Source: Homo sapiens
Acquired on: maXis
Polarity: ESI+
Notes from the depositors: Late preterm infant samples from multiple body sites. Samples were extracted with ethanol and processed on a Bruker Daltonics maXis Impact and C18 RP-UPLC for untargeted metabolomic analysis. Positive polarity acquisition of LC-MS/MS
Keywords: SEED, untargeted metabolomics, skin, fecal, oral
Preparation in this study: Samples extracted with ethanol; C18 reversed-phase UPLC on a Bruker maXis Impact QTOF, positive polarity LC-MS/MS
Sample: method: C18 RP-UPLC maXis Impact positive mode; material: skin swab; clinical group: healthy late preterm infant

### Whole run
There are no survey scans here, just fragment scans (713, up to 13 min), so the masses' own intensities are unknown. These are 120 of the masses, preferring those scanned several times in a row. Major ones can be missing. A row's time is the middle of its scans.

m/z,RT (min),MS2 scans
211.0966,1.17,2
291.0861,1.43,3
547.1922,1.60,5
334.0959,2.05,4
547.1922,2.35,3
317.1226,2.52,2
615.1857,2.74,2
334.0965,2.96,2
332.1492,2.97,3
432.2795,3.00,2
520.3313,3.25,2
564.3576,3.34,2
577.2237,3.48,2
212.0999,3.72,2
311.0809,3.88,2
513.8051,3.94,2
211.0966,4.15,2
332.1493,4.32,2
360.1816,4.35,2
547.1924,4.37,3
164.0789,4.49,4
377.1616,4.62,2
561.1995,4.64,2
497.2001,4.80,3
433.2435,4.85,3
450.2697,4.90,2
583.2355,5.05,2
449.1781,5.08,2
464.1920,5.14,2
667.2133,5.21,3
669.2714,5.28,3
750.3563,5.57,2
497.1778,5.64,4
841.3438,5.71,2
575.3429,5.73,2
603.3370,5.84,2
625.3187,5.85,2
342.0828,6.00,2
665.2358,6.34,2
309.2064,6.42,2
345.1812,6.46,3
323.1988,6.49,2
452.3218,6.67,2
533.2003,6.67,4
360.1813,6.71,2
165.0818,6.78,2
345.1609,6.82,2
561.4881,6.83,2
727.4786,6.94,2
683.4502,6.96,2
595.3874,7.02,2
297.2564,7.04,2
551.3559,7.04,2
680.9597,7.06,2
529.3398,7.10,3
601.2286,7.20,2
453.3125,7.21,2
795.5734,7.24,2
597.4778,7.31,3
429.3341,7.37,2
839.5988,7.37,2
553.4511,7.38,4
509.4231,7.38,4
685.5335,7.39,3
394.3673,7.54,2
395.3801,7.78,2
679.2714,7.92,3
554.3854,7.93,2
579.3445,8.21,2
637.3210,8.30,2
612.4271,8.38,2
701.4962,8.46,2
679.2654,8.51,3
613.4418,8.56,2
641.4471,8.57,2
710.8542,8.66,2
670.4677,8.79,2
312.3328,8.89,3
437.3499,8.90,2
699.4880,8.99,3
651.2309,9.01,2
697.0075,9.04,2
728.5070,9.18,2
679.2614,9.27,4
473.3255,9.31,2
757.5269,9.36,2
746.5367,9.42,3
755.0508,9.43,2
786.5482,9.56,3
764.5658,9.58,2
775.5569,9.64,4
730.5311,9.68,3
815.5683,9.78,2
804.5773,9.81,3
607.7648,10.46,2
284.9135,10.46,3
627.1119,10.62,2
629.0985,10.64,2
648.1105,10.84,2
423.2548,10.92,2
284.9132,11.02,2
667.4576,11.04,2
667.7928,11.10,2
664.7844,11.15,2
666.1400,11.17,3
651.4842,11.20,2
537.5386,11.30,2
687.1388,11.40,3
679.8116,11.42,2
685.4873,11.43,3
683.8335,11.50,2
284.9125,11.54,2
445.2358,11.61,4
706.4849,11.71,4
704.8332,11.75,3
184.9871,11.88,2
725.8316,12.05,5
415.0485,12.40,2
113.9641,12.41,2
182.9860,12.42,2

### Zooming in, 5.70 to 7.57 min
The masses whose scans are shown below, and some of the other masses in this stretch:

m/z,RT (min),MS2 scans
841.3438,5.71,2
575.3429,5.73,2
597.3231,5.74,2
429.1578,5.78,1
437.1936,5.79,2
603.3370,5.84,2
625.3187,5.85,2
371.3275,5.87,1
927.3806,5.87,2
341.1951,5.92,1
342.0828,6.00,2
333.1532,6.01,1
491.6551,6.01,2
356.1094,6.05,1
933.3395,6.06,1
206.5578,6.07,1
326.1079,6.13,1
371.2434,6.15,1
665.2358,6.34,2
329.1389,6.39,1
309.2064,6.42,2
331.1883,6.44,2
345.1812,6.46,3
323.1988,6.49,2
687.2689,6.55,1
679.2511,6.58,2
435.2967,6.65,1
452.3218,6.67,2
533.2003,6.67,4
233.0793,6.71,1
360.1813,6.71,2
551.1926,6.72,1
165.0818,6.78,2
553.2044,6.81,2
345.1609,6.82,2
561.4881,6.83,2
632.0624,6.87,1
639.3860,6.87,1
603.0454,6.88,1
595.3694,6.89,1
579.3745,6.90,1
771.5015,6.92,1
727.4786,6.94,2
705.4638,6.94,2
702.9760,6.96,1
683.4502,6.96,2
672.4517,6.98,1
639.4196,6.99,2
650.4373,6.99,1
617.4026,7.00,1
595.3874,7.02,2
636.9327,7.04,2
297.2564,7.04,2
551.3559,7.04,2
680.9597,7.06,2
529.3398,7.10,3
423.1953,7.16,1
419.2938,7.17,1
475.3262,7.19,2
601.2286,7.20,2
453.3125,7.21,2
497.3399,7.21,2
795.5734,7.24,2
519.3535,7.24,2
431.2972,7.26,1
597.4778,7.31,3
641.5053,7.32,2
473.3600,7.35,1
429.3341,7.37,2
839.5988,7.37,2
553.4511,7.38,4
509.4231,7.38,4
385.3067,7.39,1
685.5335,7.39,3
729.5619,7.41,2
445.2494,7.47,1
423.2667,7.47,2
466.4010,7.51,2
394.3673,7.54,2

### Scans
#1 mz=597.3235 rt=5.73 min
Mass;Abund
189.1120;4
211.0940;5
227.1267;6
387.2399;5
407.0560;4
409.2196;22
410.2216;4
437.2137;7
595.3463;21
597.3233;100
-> Ion formula probably C29H50NaO11+.
Annotated peaks: 189.1120 C9H17O4+; 211.0940 C9H16NaO4+; 437.2137 C21H34NaO8+; 597.3233 C29H50NaO11+ (precursor)

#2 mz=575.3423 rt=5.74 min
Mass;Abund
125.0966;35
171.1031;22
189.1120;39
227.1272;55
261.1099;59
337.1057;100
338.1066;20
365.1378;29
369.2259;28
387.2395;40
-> Ion formula probably C29H51O11+.
Annotated peaks: 125.0966 C8H13O+; 171.1031 C9H15O3+; 189.1120 C9H17O4+; 227.1272 C12H19O4+; 261.1099 C15H17O4+; 369.2259 C20H33O6+; 387.2395 C20H35O7+

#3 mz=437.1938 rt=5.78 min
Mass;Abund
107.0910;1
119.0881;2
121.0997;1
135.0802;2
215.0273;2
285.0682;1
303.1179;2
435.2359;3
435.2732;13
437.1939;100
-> Ion formula probably C24H30NaO6+. This scan alone may not settle the call.

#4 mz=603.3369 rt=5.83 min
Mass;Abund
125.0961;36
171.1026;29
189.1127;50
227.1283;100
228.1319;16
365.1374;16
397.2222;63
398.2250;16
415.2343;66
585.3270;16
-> Ion formula probably C30H51O12+.
Annotated peaks: 125.0961 C8H13O+; 171.1026 C9H15O3+; 189.1127 C9H17O4+; 227.1283 C12H19O4+; 397.2222 C21H33O7+; 415.2343 C21H35O8+; 585.3270 C30H49O11+

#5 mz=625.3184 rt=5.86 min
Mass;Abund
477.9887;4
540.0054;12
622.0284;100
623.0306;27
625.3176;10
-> Ion formula probably C30H50NaO12+. This scan alone may not settle the call. Much of the strong signal is not assigned to this ion.

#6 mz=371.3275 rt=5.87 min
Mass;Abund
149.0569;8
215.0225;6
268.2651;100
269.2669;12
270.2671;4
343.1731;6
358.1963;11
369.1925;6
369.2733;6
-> The ion is C21H43N2O3+. This scan alone may not settle the call.
Annotated peaks: 268.2651 C17H34NO+

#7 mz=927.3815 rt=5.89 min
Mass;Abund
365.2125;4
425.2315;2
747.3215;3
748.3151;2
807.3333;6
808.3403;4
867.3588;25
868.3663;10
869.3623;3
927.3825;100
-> Neutral losses: C2H4O2 to 867.3588, C6H12O6 to 747.3215. Formula: undetermined. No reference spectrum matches.

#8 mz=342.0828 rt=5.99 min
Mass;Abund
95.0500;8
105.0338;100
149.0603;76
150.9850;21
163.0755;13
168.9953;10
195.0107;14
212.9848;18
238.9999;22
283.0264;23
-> Reads as calcium adduct ion (CaC17H19N2OCl+).

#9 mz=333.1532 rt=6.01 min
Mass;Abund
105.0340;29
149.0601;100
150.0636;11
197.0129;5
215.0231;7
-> [M+NH4]+ of C18H18O5; best candidate, uncertain: Diethylene glycol dibenzoate, O=C(OCCOCCOC(=O)c1ccccc1)c1ccccc1. The selected precursor is its M+1 isotope peak.

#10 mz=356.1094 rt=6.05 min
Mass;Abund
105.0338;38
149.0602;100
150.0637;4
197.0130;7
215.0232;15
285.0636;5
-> Formula candidates: C14H18N3O8+ 0.57. If right, neutral C14H17N3O8, [M+H]+. Assuming C14H18N3O8+: fragments: 285.0636 C12H13O8+, 149.0602 C9H9O2+, 105.0338 C7H5O+. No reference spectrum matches.

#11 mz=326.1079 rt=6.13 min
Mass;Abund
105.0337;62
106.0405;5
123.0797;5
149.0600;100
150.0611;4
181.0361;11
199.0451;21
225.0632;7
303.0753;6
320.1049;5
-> Formula candidates: C11H20NO10+ 0.39. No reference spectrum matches.

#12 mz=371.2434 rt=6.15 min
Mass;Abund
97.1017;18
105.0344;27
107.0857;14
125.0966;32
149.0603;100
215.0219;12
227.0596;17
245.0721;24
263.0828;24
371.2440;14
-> Low-mass fragments fit 97.1017 C7H13+. Formula candidates: C20H35O6+ 0.38. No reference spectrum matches.

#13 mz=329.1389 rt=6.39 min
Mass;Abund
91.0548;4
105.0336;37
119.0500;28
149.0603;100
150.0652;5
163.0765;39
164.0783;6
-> [M+H]+ of C19H20O5; best candidate, uncertain: 2-(2-benzoyloxyethoxy)ethyl 4-methylbenzoate, Cc1ccc(C(=O)OCCOCCOC(=O)c2ccccc2)cc1.
Annotated peaks: 91.0548 C7H7+; 105.0336 C7H5O+; 119.0500 C8H7O+; 149.0603 C9H9O2+; 163.0765 C10H11O2+
Ranked candidates for C19H20O5 [M+H]+: 2-(2-benzoyloxyethoxy)ethyl 4-methylbenzoate, Cc1ccc(C(=O)OCCOCCOC(=O)c2ccccc2)cc1, p=61%; none of these, p=39%

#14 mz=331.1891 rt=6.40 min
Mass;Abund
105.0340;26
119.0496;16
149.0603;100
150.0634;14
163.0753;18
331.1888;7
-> [M+Na]+ of C18H28O4; best candidate, uncertain: 2-(2-heptoxyethoxy)ethyl benzoate, CCCCCCCOCCOCCOC(=O)c1ccccc1.
Annotated peaks: 105.0340 C7H5O+; 119.0496 C8H7O+; 149.0603 C9H9O2+; 163.0753 C10H11O2+; 331.1888 C18H28NaO4+ (precursor)
Ranked candidates for C18H28O4 [M+Na]+: 2-(2-heptoxyethoxy)ethyl benzoate, CCCCCCCOCCOCCOC(=O)c1ccccc1, p=58%; none of these, p=42%

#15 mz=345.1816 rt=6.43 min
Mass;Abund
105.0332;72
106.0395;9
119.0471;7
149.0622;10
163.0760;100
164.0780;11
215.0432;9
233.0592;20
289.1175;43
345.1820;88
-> Likely formula C15H31O5P ([M+Na]+, ion C15H31NaO5P+). This scan alone may not settle the call.
Annotated peaks: 105.0332 C7H5O+; 163.0760 C10H11O2+; 215.0432 C7H13NaO4P+; 289.1175 C11H23NaO5P+; 345.1820 C15H31NaO5P+ (precursor)
Ranked candidates for C15H31O5P [M+Na]+: butyl 3-dibutoxyphosphorylpropanoate, CCCCOC(=O)CCP(=O)(OCCCC)OCCCC, p=33%; butyl 2-dibutoxyphosphorylpropanoate, CCCCOC(=O)C(C)P(=O)(OCCCC)OCCCC, p=5%; none of these, p=62%

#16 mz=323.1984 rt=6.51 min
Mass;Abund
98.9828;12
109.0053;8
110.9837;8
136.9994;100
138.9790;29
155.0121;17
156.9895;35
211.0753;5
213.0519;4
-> Comes out with scan 15, and the two masses fit one molecule, C15H31O5P, as [M+Na]+ there and [M+H]+ here. That would make the ion C15H32O5P+.
Annotated peaks: 98.9828 H4O4P+; 109.0053 C2H6O3P+; 110.9837 CH4O4P+; 136.9994 C3H6O4P+; 138.9790 C2H4O5P+; 211.0753 C7H16O5P+
Ranked candidates for C15H31O5P [M+H]+: butyl 3-dibutoxyphosphorylpropanoate, CCCCOC(=O)CCP(=O)(OCCCC)OCCCC, p=35%; butyl 2-dibutoxyphosphorylpropanoate, CCCCOC(=O)C(C)P(=O)(OCCCC)OCCCC, p=7%; none of these, p=58%

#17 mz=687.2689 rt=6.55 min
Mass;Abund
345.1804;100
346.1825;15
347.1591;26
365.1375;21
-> Formula: undetermined. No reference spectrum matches.

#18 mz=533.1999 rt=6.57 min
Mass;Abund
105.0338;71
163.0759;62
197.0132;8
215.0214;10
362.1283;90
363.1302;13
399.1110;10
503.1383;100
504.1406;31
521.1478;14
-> Ion formula probably C26H26FN8O4+. This spectrum alone may not be enough to confirm it.
Ranked candidates for C26H25FN8O4 [M+H]+: C#CCN(Cc1cc2c(=O)[nH]c(C)nc2cc1C)c1ccc(C(=O)NC(CCc2nn[nH]n2)C(=O)O)c(F)c1, p=50%; none of these, p=50%

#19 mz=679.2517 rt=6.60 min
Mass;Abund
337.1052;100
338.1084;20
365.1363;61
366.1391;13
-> Ion formula probably C38H40NaO10+. This ion alone may not settle the call.

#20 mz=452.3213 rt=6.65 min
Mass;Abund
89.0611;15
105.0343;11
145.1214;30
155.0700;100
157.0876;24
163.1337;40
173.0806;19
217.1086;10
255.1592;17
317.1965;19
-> [M+NH4]+ of C22H42O8; best candidate, uncertain: Bis[2-(2-butoxyethoxy)ethyl] hexandioate, CCCCOCCOCCOC(=O)CCCCC(=O)OCCOCCOCCCC.
Annotated peaks: 89.0611 C4H9O2+; 105.0343 C7H5O+; 145.1214 C8H17O2+; 155.0700 C8H11O3+; 157.0876 C8H13O3+; 163.1337 C8H19O3+; 173.0806 C8H13O4+; 217.1086 C10H17O5+
Ranked candidates for C22H42O8 [M+NH4]+: Bis[2-(2-butoxyethoxy)ethyl] hexandioate, CCCCOCCOCCOC(=O)CCCCC(=O)OCCOCCOCCCC, p=66%; bis[2-[2-(2-methylpropoxy)ethoxy]ethyl] hexanedioate, CC(C)COCCOCCOC(=O)CCCCC(=O)OCCOCCOCC(C)C, p=5%; none of these, p=29%

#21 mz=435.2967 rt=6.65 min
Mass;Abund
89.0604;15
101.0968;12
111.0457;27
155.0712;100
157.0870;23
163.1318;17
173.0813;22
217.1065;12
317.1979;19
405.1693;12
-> Elutes with scan 20, and together they fit one molecule, C22H42O8, as [M+NH4]+ there and [M+H]+ here. Formula C22H42O8, ion [M+H]+. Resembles Bis[2-(2-butoxyethoxy)ethyl] hexandioate (CCCCOCCOCCOC(=O)CCCCC(=O)OCCOCCOCCCC) but not peak for peak; possibly an isomer.
Annotated peaks: 89.0604 C4H9O2+; 101.0968 C6H13O+; 111.0457 C6H7O2+; 155.0712 C8H11O3+; 157.0870 C8H13O3+; 163.1318 C8H19O3+; 173.0813 C8H13O4+; 217.1065 C10H17O5+; 317.1979 C16H29O6+

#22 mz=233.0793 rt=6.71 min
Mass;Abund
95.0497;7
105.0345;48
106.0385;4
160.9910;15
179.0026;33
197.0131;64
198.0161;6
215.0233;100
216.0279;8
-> The ion is C11H14NaO4+. This ion alone may not settle the call. Much of the strong signal is not assigned to this ion.

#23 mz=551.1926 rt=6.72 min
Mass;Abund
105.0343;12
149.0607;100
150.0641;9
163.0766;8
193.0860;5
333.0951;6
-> Likely formula C30H30O10 ([M+H]+, ion C30H31O10+).
Annotated peaks: 105.0343 C7H5O+; 149.0607 C9H9O2+; 163.0766 C10H11O2+; 193.0860 C11H13O3+; 333.0951 C17H17O7+
Ranked candidates for C30H30O10 [M+H]+: O=C(OCCOCCOC(=O)c1ccccc1C(=O)OCCOCCOC(=O)c1ccccc1)c1ccccc1 (in silico), p=19%; none of these, p=81%

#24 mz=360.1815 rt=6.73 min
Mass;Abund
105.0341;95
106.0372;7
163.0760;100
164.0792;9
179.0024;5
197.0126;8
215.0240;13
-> [M+NH4]+ of C20H22O5; best candidate, uncertain: Di(propylene glycol) dibenzoate, CC(COCC(C)OC(=O)c1ccccc1)OC(=O)c1ccccc1. Class: Benzene and substituted derivatives.
Annotated peaks: 105.0341 C7H5O+; 163.0760 C10H11O2+
Ranked candidates for C20H22O5 [M+NH4]+: Di(propylene glycol) dibenzoate, CC(COCC(C)OC(=O)c1ccccc1)OC(=O)c1ccccc1, p=62%; 2-(2-benzoyloxypropoxy)propyl benzoate, CC(COC(=O)c1ccccc1)OCC(C)OC(=O)c1ccccc1, p=14%; 2-(1-benzoyloxypropan-2-yloxy)propyl benzoate, CC(COC(=O)c1ccccc1)OC(C)COC(=O)c1ccccc1, p=6%; 3-(3-benzoyloxypropoxy)propyl benzoate, O=C(OCCCOCCCOC(=O)c1ccccc1)c1ccccc1, p=4%; none of these, p=14%

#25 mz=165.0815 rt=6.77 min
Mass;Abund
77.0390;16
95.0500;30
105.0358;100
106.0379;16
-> Ion formula probably C10H11O2+. The selected precursor is its M+2 isotope peak.

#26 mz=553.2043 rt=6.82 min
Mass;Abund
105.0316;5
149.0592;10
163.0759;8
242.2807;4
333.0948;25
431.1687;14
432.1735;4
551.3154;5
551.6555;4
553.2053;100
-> Likely formula C28H34O10 ([M+Na]+, ion C28H34NaO10+). This scan alone may not settle the call.
Annotated peaks: 105.0316 C5H6NaO+; 163.0759 C10H11O2+; 553.2053 C28H34NaO10+ (precursor)
Ranked candidates for C28H34O10 [M+Na]+: bis[2-(2-benzoyloxyethoxy)ethyl] hexanedioate, O=C(CCCCC(=O)OCCOCCOC(=O)c1ccccc1)OCCOCCOC(=O)c1ccccc1, p=26%; none of these, p=74%

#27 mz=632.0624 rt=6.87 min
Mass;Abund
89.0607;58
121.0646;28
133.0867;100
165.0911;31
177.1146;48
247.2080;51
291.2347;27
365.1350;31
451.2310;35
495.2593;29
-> Low-mass fragments fit 89.0607 C4H9O2+. Commonly read as 89.0607 (polyethylene glycol unit), though other structures fit. Formula: undetermined. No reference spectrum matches.

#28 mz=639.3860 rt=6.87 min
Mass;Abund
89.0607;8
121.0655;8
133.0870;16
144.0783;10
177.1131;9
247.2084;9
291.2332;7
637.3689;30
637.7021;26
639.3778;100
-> Low-mass fragments fit 89.0607 C4H9O2+. Commonly read as 89.0607 (polyethylene glycol unit), though other structures fit. Formula: undetermined. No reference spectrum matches.

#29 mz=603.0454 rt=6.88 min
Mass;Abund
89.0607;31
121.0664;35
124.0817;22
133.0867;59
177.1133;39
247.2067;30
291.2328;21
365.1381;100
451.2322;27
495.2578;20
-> Low-mass fragments fit 89.0607 C4H9O2+. Commonly read as 89.0607 (polyethylene glycol unit), though other structures fit. Formula: undetermined. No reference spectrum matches.

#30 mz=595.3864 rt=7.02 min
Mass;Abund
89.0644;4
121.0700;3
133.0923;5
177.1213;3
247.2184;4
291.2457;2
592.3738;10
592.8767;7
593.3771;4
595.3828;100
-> Ion formula probably C31H56NaO9+. This scan alone may not settle the call.

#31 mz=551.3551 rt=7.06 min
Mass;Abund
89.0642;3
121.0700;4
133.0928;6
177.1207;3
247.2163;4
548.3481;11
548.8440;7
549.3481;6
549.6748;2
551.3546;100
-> Ion formula probably C29H52NaO8+. This ion alone may not settle the call.

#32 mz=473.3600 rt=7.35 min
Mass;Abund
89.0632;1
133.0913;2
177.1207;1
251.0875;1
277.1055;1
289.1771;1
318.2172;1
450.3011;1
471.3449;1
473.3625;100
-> Ion formula probably C30H49O4+. This scan alone may not settle the call.

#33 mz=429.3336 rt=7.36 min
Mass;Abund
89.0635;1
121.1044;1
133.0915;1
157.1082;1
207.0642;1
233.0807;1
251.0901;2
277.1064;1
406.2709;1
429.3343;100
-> Ion formula probably C23H45N2O5+. This ion alone may not settle the call.

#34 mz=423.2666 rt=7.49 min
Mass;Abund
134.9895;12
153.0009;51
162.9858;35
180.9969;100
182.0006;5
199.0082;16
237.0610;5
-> Formula candidates: C23H39N2O3S+ 0.13. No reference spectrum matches.

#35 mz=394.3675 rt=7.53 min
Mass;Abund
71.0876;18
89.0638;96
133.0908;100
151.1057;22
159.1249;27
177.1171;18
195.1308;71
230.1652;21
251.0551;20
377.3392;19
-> Neutral losses: NH3 to 377.3392. Low-mass fragments fit 71.0876 C5H11+. Formula: undetermined. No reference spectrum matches.

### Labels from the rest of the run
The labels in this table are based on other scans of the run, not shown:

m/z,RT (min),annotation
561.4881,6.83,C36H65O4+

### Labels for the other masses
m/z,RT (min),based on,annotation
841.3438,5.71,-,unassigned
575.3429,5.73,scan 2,tentatively C29H51O11+
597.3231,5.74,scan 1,tentatively C29H50NaO11+
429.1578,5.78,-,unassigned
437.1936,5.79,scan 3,tentatively C24H30NaO6+
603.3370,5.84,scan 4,tentatively C30H51O12+
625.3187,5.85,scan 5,tentatively C30H50NaO12+ (the spectrum may be mixed)
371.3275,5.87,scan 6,probably C21H43N2O3+
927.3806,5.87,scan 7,unassigned
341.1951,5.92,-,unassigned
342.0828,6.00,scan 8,probably a calcium adduct ion
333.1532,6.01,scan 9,perhaps an isotope peak of C18H22NO5+
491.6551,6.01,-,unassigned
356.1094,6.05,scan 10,unassigned
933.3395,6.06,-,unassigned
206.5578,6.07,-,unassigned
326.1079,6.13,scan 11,unassigned
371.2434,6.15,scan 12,unassigned
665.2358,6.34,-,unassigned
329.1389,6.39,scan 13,"tentatively 2-(2-benzoyloxyethoxy)ethyl 4-methylbenzoate, C19H20O5 [M+H]+, usually a lab contaminant"
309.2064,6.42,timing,"probably [M+H]+ of the molecule that gives 331.1883 (tentatively 2-(2-heptoxyethoxy)ethyl benzoate), usually a lab contaminant"
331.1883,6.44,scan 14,"tentatively 2-(2-heptoxyethoxy)ethyl benzoate, C18H28O4 [M+Na]+, usually a lab contaminant"
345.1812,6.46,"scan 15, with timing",probably [M+Na]+ of the molecule that gives 323.1988 (C15H31O5P)
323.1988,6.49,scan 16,probably C15H31O5P [M+H]+
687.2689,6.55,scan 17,unassigned
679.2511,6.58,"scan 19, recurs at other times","tentatively C38H40NaO10+ (perhaps background, or a peak's tail)"
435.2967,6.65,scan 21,"tentatively Bis[2-(2-butoxyethoxy)ethyl] hexandioate or an isomer, C22H42O8 [M+H]+, usually a lab contaminant"
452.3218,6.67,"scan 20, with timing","probably [M+NH4]+ of the molecule that gives 435.2967 (tentatively Bis[2-(2-butoxyethoxy)ethyl] hexandioate or an isomer), usually a lab contaminant"
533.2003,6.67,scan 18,tentatively C26H26FN8O4+
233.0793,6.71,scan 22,probably C11H14NaO4+ (the spectrum may be mixed)
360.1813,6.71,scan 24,"tentatively Di(propylene glycol) dibenzoate, C20H22O5 [M+NH4]+, usually a lab contaminant"
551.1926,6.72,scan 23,probably C30H30O10 [M+H]+
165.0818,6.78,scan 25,perhaps an isotope peak of C10H11O2+
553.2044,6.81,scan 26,probably C28H34O10 [M+Na]+
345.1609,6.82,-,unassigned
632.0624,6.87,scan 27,unassigned
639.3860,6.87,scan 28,unassigned
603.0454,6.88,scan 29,unassigned
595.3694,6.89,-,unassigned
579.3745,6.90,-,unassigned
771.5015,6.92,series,"probably an ethoxylated polymer, in a series 44.026 Da apart in neutral mass"
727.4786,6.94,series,"probably an ethoxylated polymer, in a series 44.026 Da apart in neutral mass"
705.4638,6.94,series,"probably an ethoxylated polymer, in a series 44.026 Da apart in neutral mass"
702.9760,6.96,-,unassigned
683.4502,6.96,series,"probably an ethoxylated polymer, in a series 44.026 Da apart in neutral mass"
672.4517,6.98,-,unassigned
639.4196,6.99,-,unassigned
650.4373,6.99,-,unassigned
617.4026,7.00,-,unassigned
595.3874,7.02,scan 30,tentatively C31H56NaO9+
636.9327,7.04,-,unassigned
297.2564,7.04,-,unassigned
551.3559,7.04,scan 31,tentatively C29H52NaO8+
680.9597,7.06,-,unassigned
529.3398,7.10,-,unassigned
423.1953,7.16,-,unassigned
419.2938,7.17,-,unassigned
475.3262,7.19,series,"probably an ethoxylated polymer, in a series 44.026 Da apart in neutral mass"
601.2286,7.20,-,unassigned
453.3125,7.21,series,"probably an ethoxylated polymer, in a series 44.026 Da apart in neutral mass"
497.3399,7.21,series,"probably an ethoxylated polymer, in a series 44.026 Da apart in neutral mass"
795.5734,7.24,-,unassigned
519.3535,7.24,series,"probably an ethoxylated polymer, in a series 44.026 Da apart in neutral mass"
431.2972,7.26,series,"probably an ethoxylated polymer, in a series 44.026 Da apart in neutral mass"
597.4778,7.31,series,"probably an ethoxylated polymer, in a series 44.026 Da apart in neutral mass"
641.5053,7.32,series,"probably an ethoxylated polymer, in a series 44.026 Da apart in neutral mass"
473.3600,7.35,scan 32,tentatively C30H49O4+
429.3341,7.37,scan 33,tentatively C23H45N2O5+
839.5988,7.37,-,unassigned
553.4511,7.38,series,"probably an ethoxylated polymer, in a series 44.026 Da apart in neutral mass"
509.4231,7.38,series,"probably an ethoxylated polymer, in a series 44.026 Da apart in neutral mass"
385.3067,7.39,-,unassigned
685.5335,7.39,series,"probably an ethoxylated polymer, in a series 44.026 Da apart in neutral mass"
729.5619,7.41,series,"probably an ethoxylated polymer, in a series 44.026 Da apart in neutral mass"
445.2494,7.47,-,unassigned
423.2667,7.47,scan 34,unassigned
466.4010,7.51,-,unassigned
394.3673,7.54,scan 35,unassigned

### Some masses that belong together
- At 6.44 min, 2 masses probably come from one molecule, tentatively 2-(2-heptoxyethoxy)ethyl benzoate (C18H28O4), usually a lab contaminant: 331.1883 [M+Na]+ and 309.2064 [M+H]+.
- At 6.49 min, 2 masses probably come from one molecule, C15H31O5P: 323.1988 [M+H]+ and 345.1812 [M+Na]+.
- At 6.65 min, 2 masses probably come from one molecule, tentatively Bis[2-(2-butoxyethoxy)ethyl] hexandioate or an isomer (C22H42O8), usually a lab contaminant: 435.2967 [M+H]+ and 452.3218 [M+NH4]+.